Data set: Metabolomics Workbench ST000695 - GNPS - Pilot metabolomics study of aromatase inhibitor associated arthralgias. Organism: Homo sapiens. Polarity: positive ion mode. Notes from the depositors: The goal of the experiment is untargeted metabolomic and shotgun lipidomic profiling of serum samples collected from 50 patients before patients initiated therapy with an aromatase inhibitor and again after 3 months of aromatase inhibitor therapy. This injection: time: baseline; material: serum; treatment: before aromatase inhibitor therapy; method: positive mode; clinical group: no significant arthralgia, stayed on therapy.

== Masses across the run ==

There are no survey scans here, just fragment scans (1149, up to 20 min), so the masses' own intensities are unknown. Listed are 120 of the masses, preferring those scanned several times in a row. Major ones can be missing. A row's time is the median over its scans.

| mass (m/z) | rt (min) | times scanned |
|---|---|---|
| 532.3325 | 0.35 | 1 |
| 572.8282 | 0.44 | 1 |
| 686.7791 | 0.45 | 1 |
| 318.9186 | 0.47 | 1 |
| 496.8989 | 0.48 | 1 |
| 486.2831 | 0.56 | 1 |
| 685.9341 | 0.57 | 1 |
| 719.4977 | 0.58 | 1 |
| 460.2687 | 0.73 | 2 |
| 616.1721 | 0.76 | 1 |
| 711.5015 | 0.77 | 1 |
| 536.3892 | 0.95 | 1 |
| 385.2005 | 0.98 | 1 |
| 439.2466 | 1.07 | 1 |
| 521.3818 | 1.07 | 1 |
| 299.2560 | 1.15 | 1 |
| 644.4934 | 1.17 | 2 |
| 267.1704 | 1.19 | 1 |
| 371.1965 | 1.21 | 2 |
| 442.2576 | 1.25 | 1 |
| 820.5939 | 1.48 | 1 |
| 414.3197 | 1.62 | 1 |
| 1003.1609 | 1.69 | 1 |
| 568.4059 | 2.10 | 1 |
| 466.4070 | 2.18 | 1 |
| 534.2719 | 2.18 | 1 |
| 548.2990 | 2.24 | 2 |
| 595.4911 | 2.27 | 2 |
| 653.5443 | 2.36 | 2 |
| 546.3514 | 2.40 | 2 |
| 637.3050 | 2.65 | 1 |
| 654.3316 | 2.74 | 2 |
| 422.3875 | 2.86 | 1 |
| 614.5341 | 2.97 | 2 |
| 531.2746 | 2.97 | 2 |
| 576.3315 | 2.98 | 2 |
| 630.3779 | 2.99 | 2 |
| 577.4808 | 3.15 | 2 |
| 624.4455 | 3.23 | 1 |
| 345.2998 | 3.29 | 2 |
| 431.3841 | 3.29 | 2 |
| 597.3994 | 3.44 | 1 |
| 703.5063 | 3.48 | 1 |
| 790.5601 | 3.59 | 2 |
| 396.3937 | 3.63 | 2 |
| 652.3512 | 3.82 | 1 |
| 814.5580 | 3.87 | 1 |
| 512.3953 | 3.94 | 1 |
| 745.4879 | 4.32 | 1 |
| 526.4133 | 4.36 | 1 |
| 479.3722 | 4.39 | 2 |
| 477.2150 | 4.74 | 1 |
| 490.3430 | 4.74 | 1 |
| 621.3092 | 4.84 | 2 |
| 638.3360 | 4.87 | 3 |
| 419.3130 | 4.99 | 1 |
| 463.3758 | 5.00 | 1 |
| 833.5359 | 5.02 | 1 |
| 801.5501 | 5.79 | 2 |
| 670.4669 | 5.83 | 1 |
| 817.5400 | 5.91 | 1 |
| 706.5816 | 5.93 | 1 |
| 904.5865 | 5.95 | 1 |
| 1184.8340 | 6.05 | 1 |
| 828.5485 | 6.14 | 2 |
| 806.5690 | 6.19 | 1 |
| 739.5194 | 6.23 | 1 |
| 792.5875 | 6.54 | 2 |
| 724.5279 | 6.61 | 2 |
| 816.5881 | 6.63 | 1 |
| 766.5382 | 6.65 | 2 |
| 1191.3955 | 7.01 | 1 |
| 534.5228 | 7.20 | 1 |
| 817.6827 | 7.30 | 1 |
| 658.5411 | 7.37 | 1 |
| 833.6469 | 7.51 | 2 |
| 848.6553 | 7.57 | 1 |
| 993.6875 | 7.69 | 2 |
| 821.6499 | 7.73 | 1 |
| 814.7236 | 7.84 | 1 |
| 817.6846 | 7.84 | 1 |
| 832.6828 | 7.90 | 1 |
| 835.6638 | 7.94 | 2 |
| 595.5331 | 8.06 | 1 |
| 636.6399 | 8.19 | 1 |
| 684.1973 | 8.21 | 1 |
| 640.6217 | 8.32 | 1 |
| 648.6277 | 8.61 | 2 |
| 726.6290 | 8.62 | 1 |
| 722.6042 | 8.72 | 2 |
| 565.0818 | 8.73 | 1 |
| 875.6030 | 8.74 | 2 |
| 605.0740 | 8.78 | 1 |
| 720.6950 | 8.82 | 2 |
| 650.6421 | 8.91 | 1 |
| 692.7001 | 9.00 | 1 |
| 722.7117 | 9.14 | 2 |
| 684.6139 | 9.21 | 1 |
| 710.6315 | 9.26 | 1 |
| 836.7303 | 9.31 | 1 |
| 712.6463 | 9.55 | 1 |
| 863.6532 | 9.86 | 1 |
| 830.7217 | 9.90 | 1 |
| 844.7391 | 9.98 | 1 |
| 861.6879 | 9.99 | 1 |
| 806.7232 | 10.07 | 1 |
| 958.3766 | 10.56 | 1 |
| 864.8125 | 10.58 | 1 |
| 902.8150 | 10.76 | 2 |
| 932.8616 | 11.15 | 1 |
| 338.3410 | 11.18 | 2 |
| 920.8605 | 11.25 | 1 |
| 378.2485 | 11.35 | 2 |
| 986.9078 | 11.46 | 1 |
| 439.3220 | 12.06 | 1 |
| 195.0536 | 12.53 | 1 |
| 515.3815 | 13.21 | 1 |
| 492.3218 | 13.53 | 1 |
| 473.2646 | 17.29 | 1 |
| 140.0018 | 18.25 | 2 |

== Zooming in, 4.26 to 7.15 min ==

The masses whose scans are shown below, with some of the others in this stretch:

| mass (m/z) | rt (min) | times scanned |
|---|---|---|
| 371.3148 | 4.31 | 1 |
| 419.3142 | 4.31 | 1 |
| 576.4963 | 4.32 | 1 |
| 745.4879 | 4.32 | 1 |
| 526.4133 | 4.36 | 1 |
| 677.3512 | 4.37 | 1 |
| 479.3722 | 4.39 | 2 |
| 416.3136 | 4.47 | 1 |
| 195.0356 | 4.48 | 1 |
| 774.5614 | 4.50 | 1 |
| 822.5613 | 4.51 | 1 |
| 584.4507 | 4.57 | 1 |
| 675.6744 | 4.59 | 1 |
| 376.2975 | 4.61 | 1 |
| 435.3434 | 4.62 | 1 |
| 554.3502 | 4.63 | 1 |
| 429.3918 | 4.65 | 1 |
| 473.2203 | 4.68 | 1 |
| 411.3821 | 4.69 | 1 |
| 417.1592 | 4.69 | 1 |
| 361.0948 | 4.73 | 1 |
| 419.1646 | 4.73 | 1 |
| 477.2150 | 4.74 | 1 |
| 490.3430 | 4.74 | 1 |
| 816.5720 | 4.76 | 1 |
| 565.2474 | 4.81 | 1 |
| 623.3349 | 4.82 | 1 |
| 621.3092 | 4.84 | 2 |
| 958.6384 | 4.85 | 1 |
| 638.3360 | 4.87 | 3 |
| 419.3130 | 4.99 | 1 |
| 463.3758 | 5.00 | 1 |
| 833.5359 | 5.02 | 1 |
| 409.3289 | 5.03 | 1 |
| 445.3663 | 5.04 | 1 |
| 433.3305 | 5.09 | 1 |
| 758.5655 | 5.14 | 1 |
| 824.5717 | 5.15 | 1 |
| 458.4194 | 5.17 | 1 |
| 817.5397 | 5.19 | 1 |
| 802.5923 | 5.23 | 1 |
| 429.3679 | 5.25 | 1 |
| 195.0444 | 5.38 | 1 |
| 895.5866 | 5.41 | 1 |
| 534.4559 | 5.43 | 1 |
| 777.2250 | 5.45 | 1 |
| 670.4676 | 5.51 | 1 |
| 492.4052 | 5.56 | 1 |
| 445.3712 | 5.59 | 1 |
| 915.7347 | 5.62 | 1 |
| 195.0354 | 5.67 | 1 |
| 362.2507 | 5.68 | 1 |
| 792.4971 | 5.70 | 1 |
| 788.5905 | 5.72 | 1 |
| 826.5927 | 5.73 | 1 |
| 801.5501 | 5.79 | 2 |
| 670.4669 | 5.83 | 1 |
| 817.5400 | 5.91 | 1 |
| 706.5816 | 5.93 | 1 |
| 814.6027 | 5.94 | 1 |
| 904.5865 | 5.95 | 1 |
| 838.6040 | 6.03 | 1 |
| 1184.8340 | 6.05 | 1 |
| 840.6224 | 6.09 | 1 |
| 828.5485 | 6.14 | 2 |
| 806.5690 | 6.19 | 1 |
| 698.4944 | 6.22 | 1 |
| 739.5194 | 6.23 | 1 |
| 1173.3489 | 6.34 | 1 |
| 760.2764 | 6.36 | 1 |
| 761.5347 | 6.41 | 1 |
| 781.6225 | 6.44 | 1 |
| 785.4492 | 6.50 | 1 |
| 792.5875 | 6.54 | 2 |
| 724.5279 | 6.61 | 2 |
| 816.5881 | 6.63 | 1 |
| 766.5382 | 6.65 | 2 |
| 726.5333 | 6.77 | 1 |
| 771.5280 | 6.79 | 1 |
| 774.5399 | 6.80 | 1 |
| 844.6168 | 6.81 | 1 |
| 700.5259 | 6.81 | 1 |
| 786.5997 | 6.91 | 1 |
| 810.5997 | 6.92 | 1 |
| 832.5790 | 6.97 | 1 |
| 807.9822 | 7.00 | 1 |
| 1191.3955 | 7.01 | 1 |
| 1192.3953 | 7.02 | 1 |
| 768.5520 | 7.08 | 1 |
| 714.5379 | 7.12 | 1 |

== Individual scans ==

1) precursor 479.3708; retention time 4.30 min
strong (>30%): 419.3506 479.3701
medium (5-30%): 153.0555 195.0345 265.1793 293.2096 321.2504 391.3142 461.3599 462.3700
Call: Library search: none. No formula scored well. Neutral losses: H2O to 461.3599, C2H4O2 to 419.3506. Small ions: 153.0555 C8H9O3+.

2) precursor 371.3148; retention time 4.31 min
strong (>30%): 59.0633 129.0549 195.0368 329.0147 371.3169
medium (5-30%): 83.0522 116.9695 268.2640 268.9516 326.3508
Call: The ion is C22H43O4+. A better scan would help confirm this.

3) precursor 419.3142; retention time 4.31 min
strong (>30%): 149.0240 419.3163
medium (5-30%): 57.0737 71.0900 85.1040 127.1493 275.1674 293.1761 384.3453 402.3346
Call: Likely formula C26H42O4 ([M+H]+, ion C26H43O4+). Likely class: Benzene and substituted derivatives. A better scan would help confirm this.
Peak formulas, by exact mass:
127.1493: C9H19+
149.0240: C8H5O3+
293.1761: C17H25O4+
419.3163: C26H43O4+ precursor
Chance of each structure for C26H42O4 [M+H]+:
Diisononyl phthalate, CC(C)CCCCCCOC(=O)c1ccccc1C(=O)OCCCCCCC(C)C: 0.10
Bis(3,5,5-trimethylhexyl) phthalate, CC(CCOC(=O)c1ccccc1C(=O)OCCC(C)CC(C)(C)C)CC(C)(C)C: 0.07
bis(4,6-dimethylheptyl) benzene-1,2-dicarboxylate, CC(C)CC(C)CCCOC(=O)c1ccccc1C(=O)OCCCC(C)CC(C)C: 0.06
bis(4,5,5-trimethylhexyl) benzene-1,2-dicarboxylate, CC(CCCOC(=O)c1ccccc1C(=O)OCCCC(C)C(C)(C)C)C(C)(C)C: 0.04
none of these: 0.73

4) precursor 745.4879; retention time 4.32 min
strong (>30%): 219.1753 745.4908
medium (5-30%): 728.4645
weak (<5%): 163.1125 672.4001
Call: [M+NH4]+ of C44H61N3O6; best candidate, uncertain: CC(C)(C)c1cc(Cn2c(=O)n(Cc3cc(C(C)(C)C)c(O)c(C(C)(C)C)c3)c(=O)n(Cc3cc(C(C)(C)C)c(O)c(C(C)(C)C)c3)c2=O)ccc1O. Likely class: Benzene and substituted derivatives.
Peak formulas, by exact mass:
163.1125: C11H15O+
219.1753: C15H23O+
728.4645: C44H62N3O6+ loss of NH3
745.4908: C44H65N4O6+ precursor
Chance of each structure for C44H61N3O6 [M+NH4]+:
CC(C)(C)c1cc(Cn2c(=O)n(Cc3cc(C(C)(C)C)c(O)c(C(C)(C)C)c3)c(=O)n(Cc3cc(C(C)(C)C)c(O)c(C(C)(C)C)c3)c2=O)ccc1O: 0.67
none of these: 0.33

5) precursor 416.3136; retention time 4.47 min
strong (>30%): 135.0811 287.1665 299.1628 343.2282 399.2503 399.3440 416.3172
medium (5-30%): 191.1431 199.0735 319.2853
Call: The ion is C26H42NO3+. A better scan would help confirm this.

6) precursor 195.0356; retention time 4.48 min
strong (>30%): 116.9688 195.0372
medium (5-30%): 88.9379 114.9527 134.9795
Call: Reads as inorganic or metal-containing ion.

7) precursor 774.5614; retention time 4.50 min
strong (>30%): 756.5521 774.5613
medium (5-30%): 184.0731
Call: Likely the lipid PC 34:2;O (C42H80NO9P, [M+H]+).
Peak formulas, by exact mass:
184.0731: C5H15NO4P+
756.5521: C42H79NO8P+ loss of H2O
774.5613: C42H81NO9P+ precursor

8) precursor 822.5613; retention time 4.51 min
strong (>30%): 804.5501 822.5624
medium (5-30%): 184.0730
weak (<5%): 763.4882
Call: Likely the lipid PC 38:6;O (C46H80NO9P, [M+H]+).
Peak formulas, by exact mass:
184.0730: C5H15NO4P+
804.5501: C46H79NO8P+ loss of H2O
822.5624: C46H81NO9P+ precursor

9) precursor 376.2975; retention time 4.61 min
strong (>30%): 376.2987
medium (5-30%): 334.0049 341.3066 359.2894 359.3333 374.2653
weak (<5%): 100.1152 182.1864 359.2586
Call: Best ion formula, uncertain: C22H43KNO+. This ion alone may not settle the call.

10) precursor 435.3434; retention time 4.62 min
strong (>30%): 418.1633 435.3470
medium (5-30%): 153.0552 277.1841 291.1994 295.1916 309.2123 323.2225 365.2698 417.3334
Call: Best ion formula, uncertain: C27H47O4+. A better scan would help confirm this.

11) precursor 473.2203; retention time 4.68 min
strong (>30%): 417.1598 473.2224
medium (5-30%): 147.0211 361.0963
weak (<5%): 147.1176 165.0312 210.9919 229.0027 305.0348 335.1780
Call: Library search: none. Candidate ion formulas, none certain: C23H39O6P2+, score 0.29. Neutral losses: C4H8 to 417.1598.

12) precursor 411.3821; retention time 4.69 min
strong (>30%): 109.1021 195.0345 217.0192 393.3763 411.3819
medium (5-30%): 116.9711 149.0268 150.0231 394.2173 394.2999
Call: The ion is C26H51O3+. A better scan would help confirm this.

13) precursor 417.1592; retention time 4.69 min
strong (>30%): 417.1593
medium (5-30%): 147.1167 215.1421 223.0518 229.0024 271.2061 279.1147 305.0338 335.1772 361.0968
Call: [M+H]+ of C19H30O6P2; best candidate, uncertain: CC(C)(C)c1ccc(OP2OCC3(COP(O)OC3)CO2)c(C(C)(C)C)c1.
Peak formulas, by exact mass:
147.1167: C11H15+
215.1421: C15H19O+
223.0518: C11H12O3P+
229.0024: C5H11O6P2+
305.0338: C11H15O6P2+
335.1772: C19H28O3P+ loss of H3O3P
361.0968: C15H23O6P2+ loss of C4H8
417.1593: C19H31O6P2+ precursor
Chance of each structure for C19H30O6P2 [M+H]+:
CC(C)(C)c1ccc(OP2OCC3(COP(O)OC3)CO2)c(C(C)(C)C)c1: 0.53
none of these: 0.47

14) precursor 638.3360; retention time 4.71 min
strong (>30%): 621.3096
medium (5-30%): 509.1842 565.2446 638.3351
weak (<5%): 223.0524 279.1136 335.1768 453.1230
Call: Best ion formula, uncertain: C33H54NO7P2+.
Peak formulas, by exact mass:
453.1230: C21H27O7P2+
509.1842: C25H35O7P2+
621.3096: C33H51O7P2+ loss of NH3
638.3351: C33H54NO7P2+ precursor
Chance of each structure for C33H50O7P2 [M+NH4]+:
CC(C)(C)c1ccc(OP2OCC3(CO2)COP(=O)(Oc2ccc(C(C)(C)C)cc2C(C)(C)C)OC3)c(C(C)(C)C)c1: 0.39
none of these: 0.61

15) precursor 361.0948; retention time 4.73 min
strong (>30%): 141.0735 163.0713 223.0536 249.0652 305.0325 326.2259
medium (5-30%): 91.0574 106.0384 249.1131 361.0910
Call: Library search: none. Candidate ion formulas, none certain: C16H17N4O4S+, score 0.09. Neutral losses: C4H8 to 305.0325.

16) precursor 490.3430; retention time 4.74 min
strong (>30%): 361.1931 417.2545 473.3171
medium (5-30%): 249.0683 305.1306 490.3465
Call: Best ion formula, uncertain: C29H49NO3P+. Likely class: Benzene and substituted derivatives.
Peak formulas, by exact mass:
249.0683: C13H14O3P+
305.1306: C17H22O3P+
361.1931: C21H30O3P+
417.2545: C25H38O3P+ loss of C4H11N
473.3171: C29H46O3P+ loss of NH3
490.3465: C29H49NO3P+ precursor

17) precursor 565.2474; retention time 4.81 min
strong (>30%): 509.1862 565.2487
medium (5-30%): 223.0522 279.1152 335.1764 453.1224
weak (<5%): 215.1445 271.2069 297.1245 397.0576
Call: Best ion formula, uncertain: C29H43O7P2+.
Peak formulas, by exact mass:
223.0522: C11H12O3P+
271.2069: C19H27O+
279.1152: C15H20O3P+
453.1224: C21H27O7P2+
509.1862: C25H35O7P2+ loss of C4H8
565.2487: C29H43O7P2+ precursor

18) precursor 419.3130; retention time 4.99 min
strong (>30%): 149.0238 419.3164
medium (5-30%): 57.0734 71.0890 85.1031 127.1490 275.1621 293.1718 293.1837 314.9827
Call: Best ion formula, uncertain: C26H43O4+. This spectrum alone may not be enough to confirm it.
Peak formulas, by exact mass:
127.1490: C9H19+
149.0238: C8H5O3+
419.3164: C26H43O4+ precursor

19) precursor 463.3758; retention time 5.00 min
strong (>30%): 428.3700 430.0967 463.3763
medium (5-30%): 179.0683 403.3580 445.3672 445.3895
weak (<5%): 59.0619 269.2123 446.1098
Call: Best ion formula, uncertain: C29H51O4+. A better scan would help confirm this.

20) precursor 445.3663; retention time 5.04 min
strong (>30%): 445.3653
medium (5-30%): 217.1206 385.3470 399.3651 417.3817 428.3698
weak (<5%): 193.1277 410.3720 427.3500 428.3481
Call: Best ion formula, uncertain: C29H49O3+.

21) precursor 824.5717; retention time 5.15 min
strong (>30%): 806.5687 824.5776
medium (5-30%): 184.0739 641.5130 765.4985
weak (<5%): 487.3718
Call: Tentatively the lipid PC 38:5;O (C46H82NO9P, [M+H]+).
Peak formulas, by exact mass:
184.0739: C5H15NO4P+
806.5687: C46H81NO8P+ loss of H2O
824.5776: C46H83NO9P+ precursor

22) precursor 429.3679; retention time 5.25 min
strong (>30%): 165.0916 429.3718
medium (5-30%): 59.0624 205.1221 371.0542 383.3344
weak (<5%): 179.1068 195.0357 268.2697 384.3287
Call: Best ion formula, uncertain: C29H49O2+.
Peak formulas, by exact mass:
165.0916: C10H13O2+
179.1068: C11H15O2+
205.1221: C13H17O2+
383.3344: C27H43O+ loss of C2H6O
429.3718: C29H49O2+ precursor
Chance of each structure for C29H48O2 [M+H]+:
Cc1c(C)c2c(c(C)c1O)CCC(C)(C=CCC(C)CCCC(C)CCCC(C)C)O2: 0.26
C=C(C)C(CCC(C)CCCC(C)C)CCC1(C)CCc2c(C)c(O)c(C)c(C)c2O1: 0.03
Cc1c(C)c2c(c(C)c1O)CCC(C)(CCCC(C)CCCC(C)CCC1CC1C)O2: 0.03
none of these: 0.68

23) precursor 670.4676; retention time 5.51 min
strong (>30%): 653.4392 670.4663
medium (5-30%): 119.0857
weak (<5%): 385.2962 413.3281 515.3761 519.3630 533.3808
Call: Likely formula C40H60O7 ([M+NH4]+, ion C40H64NO7+).
Peak formulas, by exact mass:
119.0857: C9H11+
653.4392: C40H61O7+ loss of NH3
670.4663: C40H64NO7+ precursor

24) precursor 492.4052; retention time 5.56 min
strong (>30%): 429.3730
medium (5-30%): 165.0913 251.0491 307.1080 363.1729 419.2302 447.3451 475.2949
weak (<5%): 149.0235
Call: Best ion formula, uncertain: C30H54NO4+. This spectrum alone may not be enough to confirm it.
Peak formulas, by exact mass:
165.0913: C10H13O2+
429.3730: C29H49O2+ loss of CH5NO2
447.3451: C28H47O4+ loss of C2H7N

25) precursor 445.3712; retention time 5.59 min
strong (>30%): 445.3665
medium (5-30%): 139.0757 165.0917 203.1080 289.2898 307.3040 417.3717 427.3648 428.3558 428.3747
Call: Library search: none. No formula scored well.

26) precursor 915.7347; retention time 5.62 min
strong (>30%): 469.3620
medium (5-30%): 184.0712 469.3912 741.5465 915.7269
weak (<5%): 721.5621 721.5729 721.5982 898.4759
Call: Best ion formula, uncertain: C58H100NaO6+. A better scan would help confirm this.

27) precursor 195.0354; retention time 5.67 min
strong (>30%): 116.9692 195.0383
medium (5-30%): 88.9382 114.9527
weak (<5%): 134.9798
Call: Reads as inorganic or metal-containing ion.

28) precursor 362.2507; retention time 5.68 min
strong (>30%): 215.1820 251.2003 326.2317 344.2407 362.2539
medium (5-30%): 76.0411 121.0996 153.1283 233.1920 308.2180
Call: Likely formula C18H35NO6 ([M+H]+, ion C18H36NO6+). A better scan would help confirm this.
Peak formulas, by exact mass:
153.1283: C10H17O+
233.1920: C16H25O+
251.2003: C16H27O2+
326.2317: C18H32NO4+ loss of 2 H2O
362.2539: C18H36NO6+ precursor
Chance of each structure for C18H35NO6 [M+H]+:
O=C(O)CNC(=O)CCCCCCCC(O)C(O)CCCCCCO (in silico): 0.15
none of these: 0.85

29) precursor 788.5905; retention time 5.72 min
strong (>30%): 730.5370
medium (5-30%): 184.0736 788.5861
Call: Best ion formula, uncertain: C42H83N3O8P+.
Peak formulas, by exact mass:
184.0736: C5H15NO4P+
730.5370: C40H77NO8P+ loss of C2H6N2
788.5861: C42H83N3O8P+ precursor
Chance of each structure for C42H82N3O8P [M+H]+:
CCCCCCCCCCCCCCCC(=O)OCC(COP(=O)([O-])OCC[N+](C)(C)C)OC(=O)CCCCCCCCCCCCC1(CCCC)N=N1: 0.14
CCCCCCCCCCCCCCCCCC(=O)OCC(COP(=O)([O-])OCC[N+](C)(C)C)OC(=O)CCCCCCCCCCC1(CCCC)N=N1: 0.05
CCCCCCCCCCCCCCCCCC(=O)OCC(COP(=O)([O-])OCC[N+](C)(C)C)OC(=O)CCCCC1(CCCCCCCCCC)N=N1: 0.03
none of these: 0.78

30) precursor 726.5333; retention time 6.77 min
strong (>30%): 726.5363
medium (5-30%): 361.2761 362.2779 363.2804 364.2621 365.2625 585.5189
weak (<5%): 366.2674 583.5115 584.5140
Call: Likely the lipid PE O-36:5 (C41H74NO7P, [M+H]+). What was isolated is the M+2 isotope of that ion.

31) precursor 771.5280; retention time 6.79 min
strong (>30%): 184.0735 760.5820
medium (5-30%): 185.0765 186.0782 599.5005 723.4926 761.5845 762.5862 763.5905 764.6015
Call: Best ion formula, uncertain: C41H76N2O9P+.

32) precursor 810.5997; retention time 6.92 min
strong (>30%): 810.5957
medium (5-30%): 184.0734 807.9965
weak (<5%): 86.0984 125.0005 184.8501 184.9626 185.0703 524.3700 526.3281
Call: Lipid: PC 38:4 (C46H84NO8P, [M+H]+).
Peak formulas, by exact mass:
125.0005: C2H6O4P+
184.0734: C5H15NO4P+
524.3700: C26H55NO7P+
810.5957: C46H85NO8P+ precursor

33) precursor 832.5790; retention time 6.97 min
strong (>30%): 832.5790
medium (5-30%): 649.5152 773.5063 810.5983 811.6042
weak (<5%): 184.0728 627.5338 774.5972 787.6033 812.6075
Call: Appears at about the same time as scan 32, and together they fit one molecule, C46H84NO8P, as [M+H]+ there and [M+Na]+ here. Likely the lipid PC 38:4 (C46H84NO8P, [M+Na]+). This ion alone may not settle the call.
Peak formulas, by exact mass:
773.5063: C43H75NaO8P+ loss of C3H9N
832.5790: C46H84NNaO8P+ precursor

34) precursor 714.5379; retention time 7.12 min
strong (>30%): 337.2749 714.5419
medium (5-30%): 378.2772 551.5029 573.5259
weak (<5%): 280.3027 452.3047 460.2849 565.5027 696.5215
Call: Best ion formula, uncertain: C40H77NO7P+.
Peak formulas, by exact mass:
337.2749: C21H37O3+
378.2772: C19H41NO4P+
460.2849: C23H43NO6P+
551.5029: C35H67O4+
565.5027: C39H65O2+
573.5259: C38H69O3+
714.5419: C40H77NO7P+ precursor

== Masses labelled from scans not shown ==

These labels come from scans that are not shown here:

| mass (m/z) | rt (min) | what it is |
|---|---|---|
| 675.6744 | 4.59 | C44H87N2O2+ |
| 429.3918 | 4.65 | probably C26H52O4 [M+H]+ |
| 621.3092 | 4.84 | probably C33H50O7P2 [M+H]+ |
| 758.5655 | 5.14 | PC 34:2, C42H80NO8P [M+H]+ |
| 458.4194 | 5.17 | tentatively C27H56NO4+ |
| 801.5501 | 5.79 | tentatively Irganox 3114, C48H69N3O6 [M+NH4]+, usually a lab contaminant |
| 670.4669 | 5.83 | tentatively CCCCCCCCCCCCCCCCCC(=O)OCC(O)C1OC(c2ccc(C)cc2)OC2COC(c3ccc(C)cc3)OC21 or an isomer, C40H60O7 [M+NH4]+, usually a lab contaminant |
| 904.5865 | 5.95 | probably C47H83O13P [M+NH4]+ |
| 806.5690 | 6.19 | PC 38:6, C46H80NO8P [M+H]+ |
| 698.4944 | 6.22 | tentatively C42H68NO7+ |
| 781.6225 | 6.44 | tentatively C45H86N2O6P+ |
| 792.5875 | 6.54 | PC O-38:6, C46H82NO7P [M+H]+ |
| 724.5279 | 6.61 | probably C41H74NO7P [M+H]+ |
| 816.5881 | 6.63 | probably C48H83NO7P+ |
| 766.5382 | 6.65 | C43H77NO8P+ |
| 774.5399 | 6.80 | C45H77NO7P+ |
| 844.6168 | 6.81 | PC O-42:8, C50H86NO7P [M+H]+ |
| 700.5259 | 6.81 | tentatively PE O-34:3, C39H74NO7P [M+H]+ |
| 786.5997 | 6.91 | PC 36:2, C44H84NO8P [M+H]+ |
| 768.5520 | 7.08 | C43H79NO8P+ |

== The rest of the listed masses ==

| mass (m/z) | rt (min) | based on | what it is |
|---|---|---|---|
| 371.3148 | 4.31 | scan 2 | probably C22H43O4+ |
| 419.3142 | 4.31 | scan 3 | probably C26H42O4 [M+H]+ |
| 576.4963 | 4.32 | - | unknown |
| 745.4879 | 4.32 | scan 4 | tentatively CC(C)(C)c1cc(Cn2c(=O)n(Cc3cc(C(C)(C)C)c(O)c(C(C)(C)C)c3)c(=O)n(Cc3cc(C(C)(C)C)c(O)c(C(C)(C)C)c3)c2=O)ccc1O, C44H61N3O6 [M+NH4]+, usually a lab contaminant |
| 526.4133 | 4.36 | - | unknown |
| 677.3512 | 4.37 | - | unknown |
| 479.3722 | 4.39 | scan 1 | unknown |
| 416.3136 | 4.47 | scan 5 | probably C26H42NO3+ |
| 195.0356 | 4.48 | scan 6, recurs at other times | probably an inorganic or metal-containing ion (perhaps background, or a peak's tail) |
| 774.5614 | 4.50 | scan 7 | likely PC 34:2;O, C42H80NO9P [M+H]+ |
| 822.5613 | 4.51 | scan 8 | likely PC 38:6;O, C46H80NO9P [M+H]+ |
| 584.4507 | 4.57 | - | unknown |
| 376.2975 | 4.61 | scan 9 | tentatively C22H43KNO+ |
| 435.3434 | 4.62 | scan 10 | tentatively C27H47O4+ |
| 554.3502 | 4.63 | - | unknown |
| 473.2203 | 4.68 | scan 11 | unknown |
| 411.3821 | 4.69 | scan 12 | probably C26H51O3+ |
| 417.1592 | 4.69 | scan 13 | tentatively CC(C)(C)c1ccc(OP2OCC3(COP(O)OC3)CO2)c(C(C)(C)C)c1, C19H30O6P2 [M+H]+, usually a lab contaminant |
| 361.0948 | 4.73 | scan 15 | unknown |
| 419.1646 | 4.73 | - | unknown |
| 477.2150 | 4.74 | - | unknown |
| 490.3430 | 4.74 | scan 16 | tentatively C29H49NO3P+ |
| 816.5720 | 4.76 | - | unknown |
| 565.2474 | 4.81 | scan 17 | tentatively C29H43O7P2+ |
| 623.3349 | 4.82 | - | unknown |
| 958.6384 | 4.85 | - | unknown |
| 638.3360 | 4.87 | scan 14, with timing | probably [M+NH4]+ of the molecule that gives 621.3092 (C33H50O7P2) |
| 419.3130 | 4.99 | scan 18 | tentatively C26H43O4+ |
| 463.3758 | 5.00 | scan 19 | tentatively C29H51O4+ |
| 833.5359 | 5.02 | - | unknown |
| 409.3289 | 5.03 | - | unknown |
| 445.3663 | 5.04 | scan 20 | tentatively C29H49O3+ |
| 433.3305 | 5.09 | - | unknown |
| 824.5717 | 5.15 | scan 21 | tentatively PC 38:5;O, C46H82NO9P [M+H]+ |
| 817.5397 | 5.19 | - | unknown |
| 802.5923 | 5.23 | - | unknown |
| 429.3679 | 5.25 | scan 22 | tentatively C29H49O2+ |
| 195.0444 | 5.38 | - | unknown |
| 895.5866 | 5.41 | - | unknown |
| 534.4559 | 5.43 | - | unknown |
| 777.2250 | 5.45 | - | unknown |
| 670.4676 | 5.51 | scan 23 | probably C40H60O7 [M+NH4]+ |
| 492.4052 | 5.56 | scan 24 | tentatively C30H54NO4+ |
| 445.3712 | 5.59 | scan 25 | unknown |
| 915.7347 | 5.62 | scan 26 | tentatively C58H100NaO6+ |
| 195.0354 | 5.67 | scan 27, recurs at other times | probably an inorganic or metal-containing ion (perhaps background, or a peak's tail) |
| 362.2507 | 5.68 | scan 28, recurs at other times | probably C18H35NO6 [M+H]+ (perhaps background, or a peak's tail) |
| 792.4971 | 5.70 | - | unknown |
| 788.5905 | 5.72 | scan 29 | tentatively C42H83N3O8P+ |
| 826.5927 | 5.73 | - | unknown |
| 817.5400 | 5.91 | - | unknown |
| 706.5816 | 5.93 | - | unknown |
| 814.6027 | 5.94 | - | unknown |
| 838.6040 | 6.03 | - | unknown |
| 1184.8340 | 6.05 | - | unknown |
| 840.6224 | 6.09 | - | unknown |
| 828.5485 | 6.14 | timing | probably [M+Na]+ of the molecule that gives 806.5690 (PC 38:6) |
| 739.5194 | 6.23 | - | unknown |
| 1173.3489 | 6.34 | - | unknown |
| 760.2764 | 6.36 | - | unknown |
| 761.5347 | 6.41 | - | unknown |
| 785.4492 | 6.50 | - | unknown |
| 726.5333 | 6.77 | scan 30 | perhaps an isotope peak of C41H75NO7P+ |
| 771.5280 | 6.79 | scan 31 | tentatively C41H76N2O9P+ |
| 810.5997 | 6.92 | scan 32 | PC 38:4, C46H84NO8P [M+H]+ |
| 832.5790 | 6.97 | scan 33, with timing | probably [M+Na]+ of the molecule that gives 810.5997 (PC 38:4) |
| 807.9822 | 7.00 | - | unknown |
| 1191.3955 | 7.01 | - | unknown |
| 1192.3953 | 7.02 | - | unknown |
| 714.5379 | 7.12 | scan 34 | tentatively C40H77NO7P+ |

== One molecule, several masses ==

- At 4.84 min, 2 masses probably come from one molecule, C33H50O7P2: 621.3092 [M+H]+ and 638.3360 [M+NH4]+.
- At 6.19 min, 2 masses probably come from one molecule, PC 38:6 (C46H80NO8P): 806.5690 [M+H]+ and 828.5485 [M+Na]+.
- At 6.92 min, 2 masses probably come from one molecule, PC 38:4 (C46H84NO8P): 810.5997 [M+H]+ and 832.5790 [M+Na]+.